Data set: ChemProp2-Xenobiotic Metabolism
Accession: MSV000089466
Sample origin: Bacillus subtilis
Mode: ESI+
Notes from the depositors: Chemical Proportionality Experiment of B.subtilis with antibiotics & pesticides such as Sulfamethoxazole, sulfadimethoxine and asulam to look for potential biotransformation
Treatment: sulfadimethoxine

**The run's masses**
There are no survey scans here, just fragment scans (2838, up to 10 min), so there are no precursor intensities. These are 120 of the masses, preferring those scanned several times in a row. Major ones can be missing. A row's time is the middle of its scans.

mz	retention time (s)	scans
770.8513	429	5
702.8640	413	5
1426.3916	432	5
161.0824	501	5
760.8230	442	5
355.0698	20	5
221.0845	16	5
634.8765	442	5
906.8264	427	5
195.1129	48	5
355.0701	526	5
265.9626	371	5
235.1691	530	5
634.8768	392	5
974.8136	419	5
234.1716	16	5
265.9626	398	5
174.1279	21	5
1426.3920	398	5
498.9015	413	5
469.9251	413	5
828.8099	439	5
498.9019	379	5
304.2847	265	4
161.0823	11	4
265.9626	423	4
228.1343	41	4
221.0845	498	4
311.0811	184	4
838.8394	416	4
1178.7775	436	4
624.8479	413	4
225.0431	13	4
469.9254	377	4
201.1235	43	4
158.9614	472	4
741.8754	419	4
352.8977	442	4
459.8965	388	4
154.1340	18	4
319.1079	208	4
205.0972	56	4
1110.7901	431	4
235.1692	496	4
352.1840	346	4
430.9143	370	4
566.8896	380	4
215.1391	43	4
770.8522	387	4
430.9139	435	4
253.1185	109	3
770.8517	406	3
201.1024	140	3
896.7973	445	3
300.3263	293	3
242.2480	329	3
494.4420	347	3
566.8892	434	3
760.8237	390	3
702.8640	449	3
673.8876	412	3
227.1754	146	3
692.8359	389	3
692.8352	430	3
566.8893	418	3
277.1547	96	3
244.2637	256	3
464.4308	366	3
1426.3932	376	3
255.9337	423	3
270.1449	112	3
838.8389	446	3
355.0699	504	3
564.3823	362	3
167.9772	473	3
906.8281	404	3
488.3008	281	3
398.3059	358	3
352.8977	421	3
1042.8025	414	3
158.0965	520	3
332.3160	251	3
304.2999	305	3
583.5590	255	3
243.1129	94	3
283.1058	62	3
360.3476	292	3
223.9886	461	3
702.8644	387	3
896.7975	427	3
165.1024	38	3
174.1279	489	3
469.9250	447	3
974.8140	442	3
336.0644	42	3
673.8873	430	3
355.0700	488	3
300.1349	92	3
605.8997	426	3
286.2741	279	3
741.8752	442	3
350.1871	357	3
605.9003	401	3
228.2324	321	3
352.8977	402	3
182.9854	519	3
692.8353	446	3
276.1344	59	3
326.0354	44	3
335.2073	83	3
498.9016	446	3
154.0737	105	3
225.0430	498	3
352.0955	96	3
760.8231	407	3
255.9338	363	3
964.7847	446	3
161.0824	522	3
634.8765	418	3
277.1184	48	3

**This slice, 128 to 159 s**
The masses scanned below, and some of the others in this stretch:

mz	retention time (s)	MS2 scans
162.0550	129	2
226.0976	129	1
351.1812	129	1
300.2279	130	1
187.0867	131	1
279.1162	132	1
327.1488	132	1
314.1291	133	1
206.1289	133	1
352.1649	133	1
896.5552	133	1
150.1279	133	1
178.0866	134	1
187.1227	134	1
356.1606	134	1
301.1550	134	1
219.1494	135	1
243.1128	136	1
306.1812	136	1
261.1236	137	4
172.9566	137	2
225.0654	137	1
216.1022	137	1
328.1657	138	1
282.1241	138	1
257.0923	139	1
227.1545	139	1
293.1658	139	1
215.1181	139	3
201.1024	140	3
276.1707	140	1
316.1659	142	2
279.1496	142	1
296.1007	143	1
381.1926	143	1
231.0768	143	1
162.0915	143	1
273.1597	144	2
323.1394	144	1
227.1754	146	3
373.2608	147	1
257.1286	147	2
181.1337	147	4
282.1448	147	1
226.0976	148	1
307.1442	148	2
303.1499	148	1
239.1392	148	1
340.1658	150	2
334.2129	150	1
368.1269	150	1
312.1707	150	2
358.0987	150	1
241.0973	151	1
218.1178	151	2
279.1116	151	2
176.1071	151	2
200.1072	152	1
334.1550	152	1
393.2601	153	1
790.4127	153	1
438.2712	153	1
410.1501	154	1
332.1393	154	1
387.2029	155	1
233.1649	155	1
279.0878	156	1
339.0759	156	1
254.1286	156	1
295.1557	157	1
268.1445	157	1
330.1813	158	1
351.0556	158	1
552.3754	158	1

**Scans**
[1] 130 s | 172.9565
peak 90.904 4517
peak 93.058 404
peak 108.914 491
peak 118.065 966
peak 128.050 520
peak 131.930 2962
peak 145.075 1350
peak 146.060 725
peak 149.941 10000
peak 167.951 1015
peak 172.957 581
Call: Likely inorganic or metal-containing ion. Estimated probability 0.80.

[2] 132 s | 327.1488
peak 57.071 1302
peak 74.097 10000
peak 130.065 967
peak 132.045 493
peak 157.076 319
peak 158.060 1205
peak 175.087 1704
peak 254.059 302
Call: Candidate ion formulas, none certain: C14H23N4O3S+, score 0.64; C22H19N2O+, score 0.18. If right, neutral C14H22N4O3S, [M+H]+. If C14H23N4O3S+: assigned product ions: 175.087 C10H11N2O+, 158.060 C10H8NO+, 132.045 C8H6NO+, 130.065 C9H8N+, 74.097 C4H12N+, 57.071 C4H9+.

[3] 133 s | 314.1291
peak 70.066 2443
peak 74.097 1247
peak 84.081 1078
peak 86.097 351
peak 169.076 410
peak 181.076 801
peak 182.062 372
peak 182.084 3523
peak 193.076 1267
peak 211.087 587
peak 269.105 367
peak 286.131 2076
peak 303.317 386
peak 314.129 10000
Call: Ion formula probably C20H16N3O+. The call may need more than this one scan. Estimated probability 0.59.
Annotated peaks: 314.129 C20H16N3O+ precursor; 211.087 C13H11N2O+; 193.076 C13H9N2+; 182.084 C12H10N2+•; 181.076 C12H9N2+; 169.076 C11H9N2+; 70.066 C4H8N+

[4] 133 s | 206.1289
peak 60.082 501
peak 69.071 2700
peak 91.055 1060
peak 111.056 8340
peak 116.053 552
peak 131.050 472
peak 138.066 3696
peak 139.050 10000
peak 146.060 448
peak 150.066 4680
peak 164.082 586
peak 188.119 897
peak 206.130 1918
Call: C11H16N3O+; most likely C11H15N3O as [M+H]+. No structure assigned. Estimated probability 0.83.
Annotated peaks: 206.130 C11H16N3O+ precursor; 188.119 C11H14N3+ loss of H2O; 164.082 C8H10N3O+ loss of C3H6; 150.066 C7H8N3O+ loss of C4H8; 146.060 C9H8NO+ loss of C2H8N2; 138.066 C6H8N3O+ loss of C5H8; 131.050 C9H7O+ loss of C2H9N3; 111.056 C5H7N2O+ loss of C6H9N; 91.055 C7H7+; 69.071 C5H9+; 60.082 C3H10N+
Chance of each structure for C11H15N3O [M+H]+: 24% 5-methyl-N-[(E)-pent-3-enyl]pyrazine-2-carboxamide, CC=CCCNC(=O)c1cnc(C)cn1; 4% N-(1-cyclopropylethyl)-5-methylpyrazine-2-carboxamide, Cc1cnc(C(=O)NC(C)C2CC2)cn1; 72% something else

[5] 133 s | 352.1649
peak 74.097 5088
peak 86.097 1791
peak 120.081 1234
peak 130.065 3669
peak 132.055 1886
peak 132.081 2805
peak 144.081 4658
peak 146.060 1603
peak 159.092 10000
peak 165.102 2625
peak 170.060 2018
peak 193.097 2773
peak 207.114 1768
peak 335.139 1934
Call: [M+H]+ of C20H21N3O3; probably Trp-Phe, NC(Cc1c[nH]c2ccccc12)C(=O)NC(Cc1ccccc1)C(=O)O or a near isomer. Estimated probability 0.82. Class: Carboxylic acids and derivatives.
Annotated peaks: 335.139 C20H19N2O3+ loss of NH3; 207.114 C11H15N2O2+; 193.097 C10H13N2O2+; 170.060 C11H8NO+; 165.102 C9H13N2O+; 159.092 C10H11N2+; 146.060 C9H8NO+; 144.081 C10H10N+; 132.081 C9H10N+; 132.055 C7H6N3+; 130.065 C9H8N+; 120.081 C8H10N+; 86.097 C5H12N+; 74.097 C4H12N+

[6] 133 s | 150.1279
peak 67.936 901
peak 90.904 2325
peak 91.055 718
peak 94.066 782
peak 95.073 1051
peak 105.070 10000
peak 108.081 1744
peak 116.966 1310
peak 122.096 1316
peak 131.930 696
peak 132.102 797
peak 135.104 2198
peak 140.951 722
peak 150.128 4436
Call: Composition C10H16N+; not identified further. Estimated probability 1.00.
Annotated peaks: 150.128 C10H16N+ precursor; 135.104 C9H13N+•; 122.096 C8H12N+ loss of C2H4; 108.081 C7H10N+ loss of C3H6; 105.070 C8H9+ loss of C2H7N; 94.066 C6H8N+ loss of C4H8; 91.055 C7H7+ loss of C3H9N

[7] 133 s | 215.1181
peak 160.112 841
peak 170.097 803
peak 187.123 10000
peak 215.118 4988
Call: Composition C13H15N2O+; not identified further. Possibly formed in the source. Estimated probability 0.99.
Annotated peaks: 215.118 C13H15N2O+ precursor; 187.123 C12H15N2+ loss of CO; 170.097 C12H12N+ loss of CH3NO; 160.112 C11H14N+ loss of C2HNO

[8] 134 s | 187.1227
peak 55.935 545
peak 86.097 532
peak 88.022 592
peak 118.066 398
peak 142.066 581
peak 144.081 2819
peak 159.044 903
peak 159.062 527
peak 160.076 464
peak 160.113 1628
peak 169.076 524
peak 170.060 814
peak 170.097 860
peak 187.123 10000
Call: Composition C12H15N2+; not identified further. Estimated probability 0.94.
Annotated peaks: 187.123 C12H15N2+ precursor; 170.097 C12H12N+ loss of NH3; 160.113 C11H14N+ loss of HCN; 144.081 C10H10N+ loss of C2H5N; 142.066 C10H8N+ loss of C2H7N; 118.066 C8H8N+ loss of C4H7N

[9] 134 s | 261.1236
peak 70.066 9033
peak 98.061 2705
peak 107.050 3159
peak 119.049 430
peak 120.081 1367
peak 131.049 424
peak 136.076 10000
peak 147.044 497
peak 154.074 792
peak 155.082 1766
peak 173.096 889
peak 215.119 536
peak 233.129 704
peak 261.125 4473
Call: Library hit: cyclo(tyrosyl-prolyl); C14H16N2O3; [M+H]+; O=C1C(Cc2ccc(O)cc2)N=C(O)C2CCCN12. Stereochemistry is not determined.
Annotated peaks: 261.125 C14H17N2O3+ precursor; 233.129 C13H17N2O2+ loss of CO; 155.082 C7H11N2O2+; 147.044 C9H7O2+; 136.076 C8H10NO+ tyrosine immonium; 119.049 C8H7O+; 107.050 C7H7O+ hydroxybenzyl; 98.061 C5H8NO+; 70.066 C4H8N+ pyrrolinium (proline/pyrrolidine immonium)

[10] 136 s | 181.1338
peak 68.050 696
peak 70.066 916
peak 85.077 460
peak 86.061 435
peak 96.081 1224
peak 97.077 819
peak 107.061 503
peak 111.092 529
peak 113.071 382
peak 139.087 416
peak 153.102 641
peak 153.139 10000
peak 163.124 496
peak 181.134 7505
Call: Composition C10H17N2O+; not identified further. Estimated probability 1.00. Class: Carboxylic acids and derivatives.
Annotated peaks: 181.134 C10H17N2O+ precursor; 163.124 C10H15N2+ loss of H2O; 153.139 C9H17N2+ loss of CO; 153.102 C8H13N2O+ loss of C2H4; 139.087 C7H11N2O+ loss of C3H6; 111.092 C6H11N2+ loss of C4H6O; 107.061 C6H7N2+ loss of C4H10O; 97.077 C5H9N2+ loss of C5H8O; 96.081 C6H10N+ loss of C4H7NO; 86.061 C4H8NO+ loss of C6H9N; 85.077 C4H9N2+ loss of C6H8O; 70.066 C4H8N+; 68.050 C4H6N+

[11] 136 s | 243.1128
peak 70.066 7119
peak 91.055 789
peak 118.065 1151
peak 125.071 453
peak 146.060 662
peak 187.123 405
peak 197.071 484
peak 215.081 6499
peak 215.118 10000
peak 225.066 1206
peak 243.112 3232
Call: C14H15N2O2+; most likely C14H14N2O2 as [M+H]+. No structure assigned. Estimated probability 0.85.
Annotated peaks: 243.112 C14H15N2O2+ precursor; 215.118 C13H15N2O+ loss of CO; 215.081 C12H11N2O2+ loss of C2H4; 197.071 C12H9N2O+ loss of C2H6O; 187.123 C12H15N2+ loss of C2O2; 146.060 C9H8NO+ loss of C5H7NO; 125.071 C6H9N2O+; 118.065 C8H8N+; 91.055 C7H7+; 70.066 C4H8N+
Chance of each structure: 47% O=C1NC(=Cc2ccccc2)C(=O)N2CCCC12 as [M+H]+; 4% O=C1NC(C(O)c2ccccc2)C(=O)N2CCCC12 as [M+H-H2O]+; 49% something else

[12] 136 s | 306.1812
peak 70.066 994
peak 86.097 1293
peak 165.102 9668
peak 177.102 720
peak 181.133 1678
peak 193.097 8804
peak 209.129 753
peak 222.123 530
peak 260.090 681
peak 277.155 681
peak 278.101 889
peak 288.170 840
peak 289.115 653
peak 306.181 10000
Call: Ion formula probably C16H24N3O3+. Estimated probability 0.77.
Annotated peaks: 306.181 C16H24N3O3+ precursor; 277.155 C15H21N2O3+ loss of CH3N; 222.123 C11H16N3O2+ loss of C5H8O; 209.129 C11H17N2O2+ loss of C5H7NO; 193.097 C10H13N2O2+; 181.133 C10H17N2O+; 177.102 C10H13N2O+; 165.102 C9H13N2O+; 86.097 C5H12N+; 70.066 C4H8N+

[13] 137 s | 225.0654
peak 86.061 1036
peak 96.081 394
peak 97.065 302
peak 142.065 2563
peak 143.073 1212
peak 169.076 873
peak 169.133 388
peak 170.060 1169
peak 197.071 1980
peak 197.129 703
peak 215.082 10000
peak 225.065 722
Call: Precursor loses CO to 197.071. By mass alone: 142.065 C10H8N+, 86.061 C4H8NO+.

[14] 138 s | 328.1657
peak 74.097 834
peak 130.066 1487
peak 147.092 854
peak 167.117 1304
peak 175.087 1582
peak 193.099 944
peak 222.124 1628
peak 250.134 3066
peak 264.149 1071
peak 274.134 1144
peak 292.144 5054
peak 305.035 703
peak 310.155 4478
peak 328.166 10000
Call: C18H22N3O3+; most likely C18H21N3O3 as [M+H]+. No structure assigned. Estimated probability 0.81.
Annotated peaks: 328.166 C18H22N3O3+ precursor; 310.155 C18H20N3O2+ loss of H2O; 292.144 C18H18N3O+ loss of 2 H2O; 274.134 C18H16N3+ loss of 3 H2O; 264.149 C17H18N3+ loss of CH2O2 + H2O; 250.134 C16H16N3+ loss of C2H6O3; 222.124 C11H16N3O2+; 193.099 C10H13N2O2+; 175.087 C10H11N2O+; 167.117 C9H15N2O+; 147.092 C9H11N2+; 130.066 C9H8N+; 74.097 C4H12N+

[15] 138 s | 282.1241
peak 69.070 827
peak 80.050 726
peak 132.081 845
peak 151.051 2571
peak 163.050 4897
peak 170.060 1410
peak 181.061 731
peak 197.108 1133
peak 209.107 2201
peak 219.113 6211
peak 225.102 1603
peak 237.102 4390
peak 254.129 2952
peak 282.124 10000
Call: Composition C16H16N3O2+; not identified further. Estimated probability 0.99.
Annotated peaks: 282.124 C16H16N3O2+ precursor; 254.129 C15H16N3O+ loss of CO; 225.102 C14H13N2O+ loss of C2H3NO; 209.107 C14H13N2+ loss of C2H3NO2; 197.108 C13H13N2+ loss of C3H3NO2; 170.060 C11H8NO+; 163.050 C8H7N2O2+; 151.051 C7H7N2O2+; 132.081 C9H10N+; 80.050 C5H6N+; 69.070 C5H9+

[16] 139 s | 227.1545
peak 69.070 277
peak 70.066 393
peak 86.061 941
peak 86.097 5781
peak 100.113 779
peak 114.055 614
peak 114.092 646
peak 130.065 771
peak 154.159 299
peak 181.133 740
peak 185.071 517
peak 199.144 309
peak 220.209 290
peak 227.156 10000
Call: Ion formula probably C15H19N2+. Estimated probability 0.78.
Annotated peaks: 227.156 C15H19N2+ precursor; 130.065 C9H8N+ loss of C6H11N; 100.113 C6H14N+; 86.097 C5H12N+; 70.066 C4H8N+; 69.070 C5H9+

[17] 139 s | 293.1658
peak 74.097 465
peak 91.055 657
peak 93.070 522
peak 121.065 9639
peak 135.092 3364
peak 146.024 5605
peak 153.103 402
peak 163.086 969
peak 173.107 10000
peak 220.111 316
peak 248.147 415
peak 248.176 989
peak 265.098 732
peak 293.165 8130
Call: Ion formula probably C19H21N2O+. Estimated probability 0.51.
Annotated peaks: 293.165 C19H21N2O+ precursor; 173.107 C11H13N2+; 163.086 C9H11N2O+; 153.103 C8H13N2O+; 135.092 C8H11N2+; 121.065 C8H9O+; 93.070 C7H9+; 91.055 C7H7+; 74.097 C4H12N+

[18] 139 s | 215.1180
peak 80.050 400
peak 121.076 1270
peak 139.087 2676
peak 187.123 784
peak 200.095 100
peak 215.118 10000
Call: Composition C13H15N2O+; not identified further. Possibly formed in the source. Estimated probability 1.00.
Annotated peaks: 215.118 C13H15N2O+ precursor; 187.123 C12H15N2+ loss of CO; 139.087 C7H11N2O+ loss of C6H4; 121.076 C7H9N2+ loss of C6H6O; 80.050 C5H6N+

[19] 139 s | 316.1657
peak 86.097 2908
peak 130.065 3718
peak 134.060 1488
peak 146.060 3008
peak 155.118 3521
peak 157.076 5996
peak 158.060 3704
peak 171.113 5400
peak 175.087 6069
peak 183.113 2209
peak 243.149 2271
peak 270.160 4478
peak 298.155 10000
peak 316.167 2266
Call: Level 2: C17H21N3O3 | [M+H]+ | CC(C)CC1NC(=O)C2CC3(O)c4ccccc4NC3N2C1=O Isomers are not excluded. Compound class: Indoles and derivatives.
Annotated peaks: 316.167 C17H22N3O3+ precursor; 298.155 C17H20N3O2+ loss of H2O; 270.160 C16H20N3O+ loss of CH2O2; 243.149 C15H19N2O+ loss of C2H3NO2; 183.113 C9H15N2O2+; 175.087 C10H11N2O+; 171.113 C8H15N2O2+; 158.060 C10H8NO+; 157.076 C10H9N2+; 155.118 C8H15N2O+; 146.060 C9H8NO+; 134.060 C8H8NO+; 130.065 C9H8N+; 86.097 C5H12N+

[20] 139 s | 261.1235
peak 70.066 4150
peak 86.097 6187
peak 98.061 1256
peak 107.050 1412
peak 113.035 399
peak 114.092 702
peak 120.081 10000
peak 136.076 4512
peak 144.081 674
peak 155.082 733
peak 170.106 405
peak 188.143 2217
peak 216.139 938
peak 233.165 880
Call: [M+H]+ of C14H16N2O3; probably cyclo(tyrosyl-prolyl), O=C1NC(Cc2ccc(O)cc2)C(=O)N2CCCC12 or a near isomer. Estimated probability 0.89. Class: Carboxylic acids and derivatives.
Annotated peaks: 155.082 C7H11N2O2+; 144.081 C10H10N+; 136.076 C8H10NO+; 120.081 C8H10N+; 114.092 C6H12NO+; 107.050 C7H7O+; 98.061 C5H8NO+; 86.097 C5H12N+; 70.066 C4H8N+

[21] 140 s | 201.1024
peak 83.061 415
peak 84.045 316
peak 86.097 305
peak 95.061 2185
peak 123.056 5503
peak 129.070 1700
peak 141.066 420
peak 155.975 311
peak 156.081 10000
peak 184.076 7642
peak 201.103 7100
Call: Precursor ion composition C12H13N2O+; no structure assigned.
Annotated peaks: 201.103 C12H13N2O+ precursor; 184.076 C12H10NO+ loss of NH3; 156.081 C11H10N+ loss of CH3NO; 129.070 C10H9+ loss of C2H4N2O; 123.056 C6H7N2O+ loss of C6H6; 95.061 C5H7N2+; 83.061 C4H7N2+

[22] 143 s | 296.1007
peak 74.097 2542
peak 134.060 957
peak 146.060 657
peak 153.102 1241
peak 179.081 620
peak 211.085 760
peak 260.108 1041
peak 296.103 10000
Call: By mass alone: 153.102 C8H13N2O+, 74.097 C4H12N+.

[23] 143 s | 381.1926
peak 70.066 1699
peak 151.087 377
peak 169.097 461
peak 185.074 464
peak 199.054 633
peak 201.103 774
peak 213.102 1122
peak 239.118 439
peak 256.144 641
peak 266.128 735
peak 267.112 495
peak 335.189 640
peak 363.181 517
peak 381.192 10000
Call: C21H25N4O3+; most likely C21H24N4O3 as [M+H]+. No structure assigned. Estimated probability 0.82.
Annotated peaks: 381.192 C21H25N4O3+ precursor; 256.144 C15H18N3O+; 239.118 C15H15N2O+; 213.102 C13H13N2O+; 201.103 C12H13N2O+; 169.097 C8H13N2O2+; 151.087 C8H11N2O+; 70.066 C4H8N+

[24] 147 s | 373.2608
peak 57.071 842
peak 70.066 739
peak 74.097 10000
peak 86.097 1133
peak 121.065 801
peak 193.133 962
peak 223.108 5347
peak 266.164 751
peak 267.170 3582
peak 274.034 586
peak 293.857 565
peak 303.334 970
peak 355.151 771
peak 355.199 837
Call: By mass alone: 121.065 C8H9O+, 86.097 C5H12N+, 70.066 C4H8N+.

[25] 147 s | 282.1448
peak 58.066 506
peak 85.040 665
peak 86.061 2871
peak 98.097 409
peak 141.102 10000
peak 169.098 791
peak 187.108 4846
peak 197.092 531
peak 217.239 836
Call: C13H20N3O4+; most likely C13H19N3O4 as [M+H]+. No structure assigned. Estimated probability 0.88.
Annotated peaks: 197.092 C9H13N2O3+ loss of C4H7NO; 187.108 C8H15N2O3+ loss of C5H5NO; 169.098 C8H13N2O2+; 141.102 C7H13N2O+; 98.097 C6H12N+; 86.061 C4H8NO+; 85.040 C3H5N2O+; 58.066 C3H8N+
Chance of each structure for C13H19N3O4 [M+H]+: 16% CC(C)CC1NC(=O)N(CC(=O)N2CCCC2=O)C1=O (in silico); 84% something else

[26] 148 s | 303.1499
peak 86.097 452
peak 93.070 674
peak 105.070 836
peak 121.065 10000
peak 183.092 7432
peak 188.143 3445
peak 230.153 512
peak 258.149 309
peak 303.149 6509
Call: By mass alone: 121.065 C8H9O+, 105.070 C8H9+, 93.070 C7H9+.

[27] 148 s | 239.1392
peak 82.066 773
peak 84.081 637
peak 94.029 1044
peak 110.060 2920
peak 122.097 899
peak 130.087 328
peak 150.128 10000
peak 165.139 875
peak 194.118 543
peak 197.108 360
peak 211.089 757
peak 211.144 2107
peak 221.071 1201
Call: Ion formula probably C12H19N2O3+. Estimated probability 0.59.
Annotated peaks: 211.144 C11H19N2O2+ loss of CO; 194.118 C11H16NO2+ loss of CH3NO; 165.139 C10H17N2+ loss of C2H2O3; 150.128 C10H16N+ loss of C2H3NO3; 122.097 C8H12N+; 110.060 C6H8NO+; 94.029 C5H4NO+; 84.081 C5H10N+; 82.066 C5H8N+

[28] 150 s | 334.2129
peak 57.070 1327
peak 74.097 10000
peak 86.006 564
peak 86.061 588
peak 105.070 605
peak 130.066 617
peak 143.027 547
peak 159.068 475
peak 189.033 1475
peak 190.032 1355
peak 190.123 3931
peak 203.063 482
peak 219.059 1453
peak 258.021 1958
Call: By mass alone: 130.066 C9H8N+, 105.070 C8H9+, 74.097 C4H12N+, 57.070 C4H9+. Candidate ion formulas, none certain: C18H28N3O3+, score 0.40.

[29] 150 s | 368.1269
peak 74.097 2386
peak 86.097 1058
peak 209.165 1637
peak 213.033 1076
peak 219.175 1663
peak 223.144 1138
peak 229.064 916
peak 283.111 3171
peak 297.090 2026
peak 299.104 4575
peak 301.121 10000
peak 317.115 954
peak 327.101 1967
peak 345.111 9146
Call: Reads as iron adduct ion (FeC15H26N3O4+). Estimated probability 0.84.

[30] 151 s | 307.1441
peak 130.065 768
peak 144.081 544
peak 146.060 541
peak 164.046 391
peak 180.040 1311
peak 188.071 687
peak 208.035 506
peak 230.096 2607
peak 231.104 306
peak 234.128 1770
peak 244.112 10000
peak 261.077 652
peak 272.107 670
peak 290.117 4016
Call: [M+H]+ of C19H18N2O2, probably O=C(O)C1Cc2c([nH]c3ccccc23)C(Cc2ccccc2)N1. Estimated probability 0.70.
Annotated peaks: 290.117 C19H16NO2+ loss of NH3; 272.107 C19H14NO+ loss of H2O + NH3; 244.112 C18H14N+ loss of CH5NO2; 234.128 C17H16N+ loss of C2H3NO2; 230.096 C17H12N+ loss of C2H7NO2; 188.071 C11H10NO2+; 146.060 C9H8NO+; 144.081 C10H10N+; 130.065 C9H8N+ indolylmethyl (quinolinium)
Chance of each structure for C19H18N2O2 [M+H]+: 70% O=C(O)C1Cc2c([nH]c3ccccc23)C(Cc2ccccc2)N1; 30% something else

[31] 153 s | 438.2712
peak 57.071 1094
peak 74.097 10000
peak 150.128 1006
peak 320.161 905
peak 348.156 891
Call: By mass alone: 150.128 C10H16N+, 74.097 C4H12N+.

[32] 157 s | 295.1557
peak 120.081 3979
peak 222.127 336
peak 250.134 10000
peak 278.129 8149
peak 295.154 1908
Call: Ion C17H19N4O+; neutral C17H18N4O, RDBE 11; structure open.
Annotated peaks: 295.154 C17H19N4O+ precursor; 278.129 C17H16N3O+ loss of NH3; 250.134 C16H16N3+ loss of CH3NO; 120.081 C8H10N+

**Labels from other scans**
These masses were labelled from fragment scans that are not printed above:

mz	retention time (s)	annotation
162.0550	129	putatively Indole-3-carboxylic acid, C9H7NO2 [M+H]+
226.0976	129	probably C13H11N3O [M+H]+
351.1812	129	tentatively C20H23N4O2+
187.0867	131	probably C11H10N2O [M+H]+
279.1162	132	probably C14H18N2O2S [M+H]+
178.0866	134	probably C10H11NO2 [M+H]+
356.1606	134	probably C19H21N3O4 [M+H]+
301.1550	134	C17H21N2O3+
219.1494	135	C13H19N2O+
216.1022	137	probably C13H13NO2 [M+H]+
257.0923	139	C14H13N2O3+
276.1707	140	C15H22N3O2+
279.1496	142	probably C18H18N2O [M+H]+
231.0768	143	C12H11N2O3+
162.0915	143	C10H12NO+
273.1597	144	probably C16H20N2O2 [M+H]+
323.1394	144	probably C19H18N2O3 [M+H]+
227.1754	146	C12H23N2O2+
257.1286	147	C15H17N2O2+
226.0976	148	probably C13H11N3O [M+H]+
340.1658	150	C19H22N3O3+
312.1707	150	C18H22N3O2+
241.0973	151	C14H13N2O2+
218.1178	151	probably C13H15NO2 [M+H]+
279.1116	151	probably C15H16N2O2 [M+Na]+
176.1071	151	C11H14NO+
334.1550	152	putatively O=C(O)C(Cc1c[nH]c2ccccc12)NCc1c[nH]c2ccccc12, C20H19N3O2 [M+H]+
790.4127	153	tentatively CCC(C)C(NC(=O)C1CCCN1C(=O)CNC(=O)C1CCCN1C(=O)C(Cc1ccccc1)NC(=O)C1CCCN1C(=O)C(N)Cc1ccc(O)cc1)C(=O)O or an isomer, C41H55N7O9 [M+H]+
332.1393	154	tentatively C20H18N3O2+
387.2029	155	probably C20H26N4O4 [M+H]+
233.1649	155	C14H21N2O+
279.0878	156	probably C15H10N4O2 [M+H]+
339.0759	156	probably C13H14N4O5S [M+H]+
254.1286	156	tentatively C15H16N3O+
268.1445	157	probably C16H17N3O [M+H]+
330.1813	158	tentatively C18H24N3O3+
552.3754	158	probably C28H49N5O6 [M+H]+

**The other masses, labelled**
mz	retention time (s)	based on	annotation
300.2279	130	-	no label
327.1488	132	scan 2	no label
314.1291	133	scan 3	tentatively C20H16N3O+
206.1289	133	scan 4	probably C11H15N3O [M+H]+
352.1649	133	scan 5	likely Trp-Phe or an isomer, C20H21N3O3 [M+H]+
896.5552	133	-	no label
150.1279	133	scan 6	C10H16N+
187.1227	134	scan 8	C12H15N2+
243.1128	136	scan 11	probably C14H14N2O2 [M+H]+
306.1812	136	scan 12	tentatively C16H24N3O3+
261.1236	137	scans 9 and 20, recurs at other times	putatively cyclo(tyrosyl-prolyl), C14H16N2O3 [M+H]+ (perhaps background, or a peak's tail)
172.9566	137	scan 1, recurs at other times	probably an inorganic or metal-containing ion (perhaps background, or a peak's tail)
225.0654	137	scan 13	no label
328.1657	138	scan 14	probably C18H21N3O3 [M+H]+
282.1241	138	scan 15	C16H16N3O2+
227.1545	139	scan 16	tentatively C15H19N2+
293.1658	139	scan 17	tentatively C19H21N2O+
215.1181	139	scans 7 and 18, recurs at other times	C13H15N2O+ (perhaps background, or a peak's tail)
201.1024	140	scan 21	C12H13N2O+
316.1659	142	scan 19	putatively CC(C)CC1NC(=O)C2CC3(O)c4ccccc4NC3N2C1=O or an isomer, C17H21N3O3 [M+H]+
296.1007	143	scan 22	no label
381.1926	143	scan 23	probably C21H24N4O3 [M+H]+
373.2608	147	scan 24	no label
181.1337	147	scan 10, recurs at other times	C10H17N2O+ (perhaps background, or a peak's tail)
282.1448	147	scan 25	probably C13H19N3O4 [M+H]+
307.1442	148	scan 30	likely O=C(O)C1Cc2c([nH]c3ccccc23)C(Cc2ccccc2)N1, C19H18N2O2 [M+H]+
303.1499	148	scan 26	no label
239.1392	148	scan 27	tentatively C12H19N2O3+
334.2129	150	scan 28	no label
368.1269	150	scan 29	probably an iron adduct ion
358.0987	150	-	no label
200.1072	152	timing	probably [M+H-H2O]+ of the molecule that gives 218.1178 (C13H15NO2)
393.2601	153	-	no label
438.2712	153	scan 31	no label
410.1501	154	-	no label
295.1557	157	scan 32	C17H19N4O+
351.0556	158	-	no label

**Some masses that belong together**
- At 151 s, 2 masses probably come from one molecule, C13H15NO2: 218.1178 [M+H]+ and 200.1072 [M+H-H2O]+.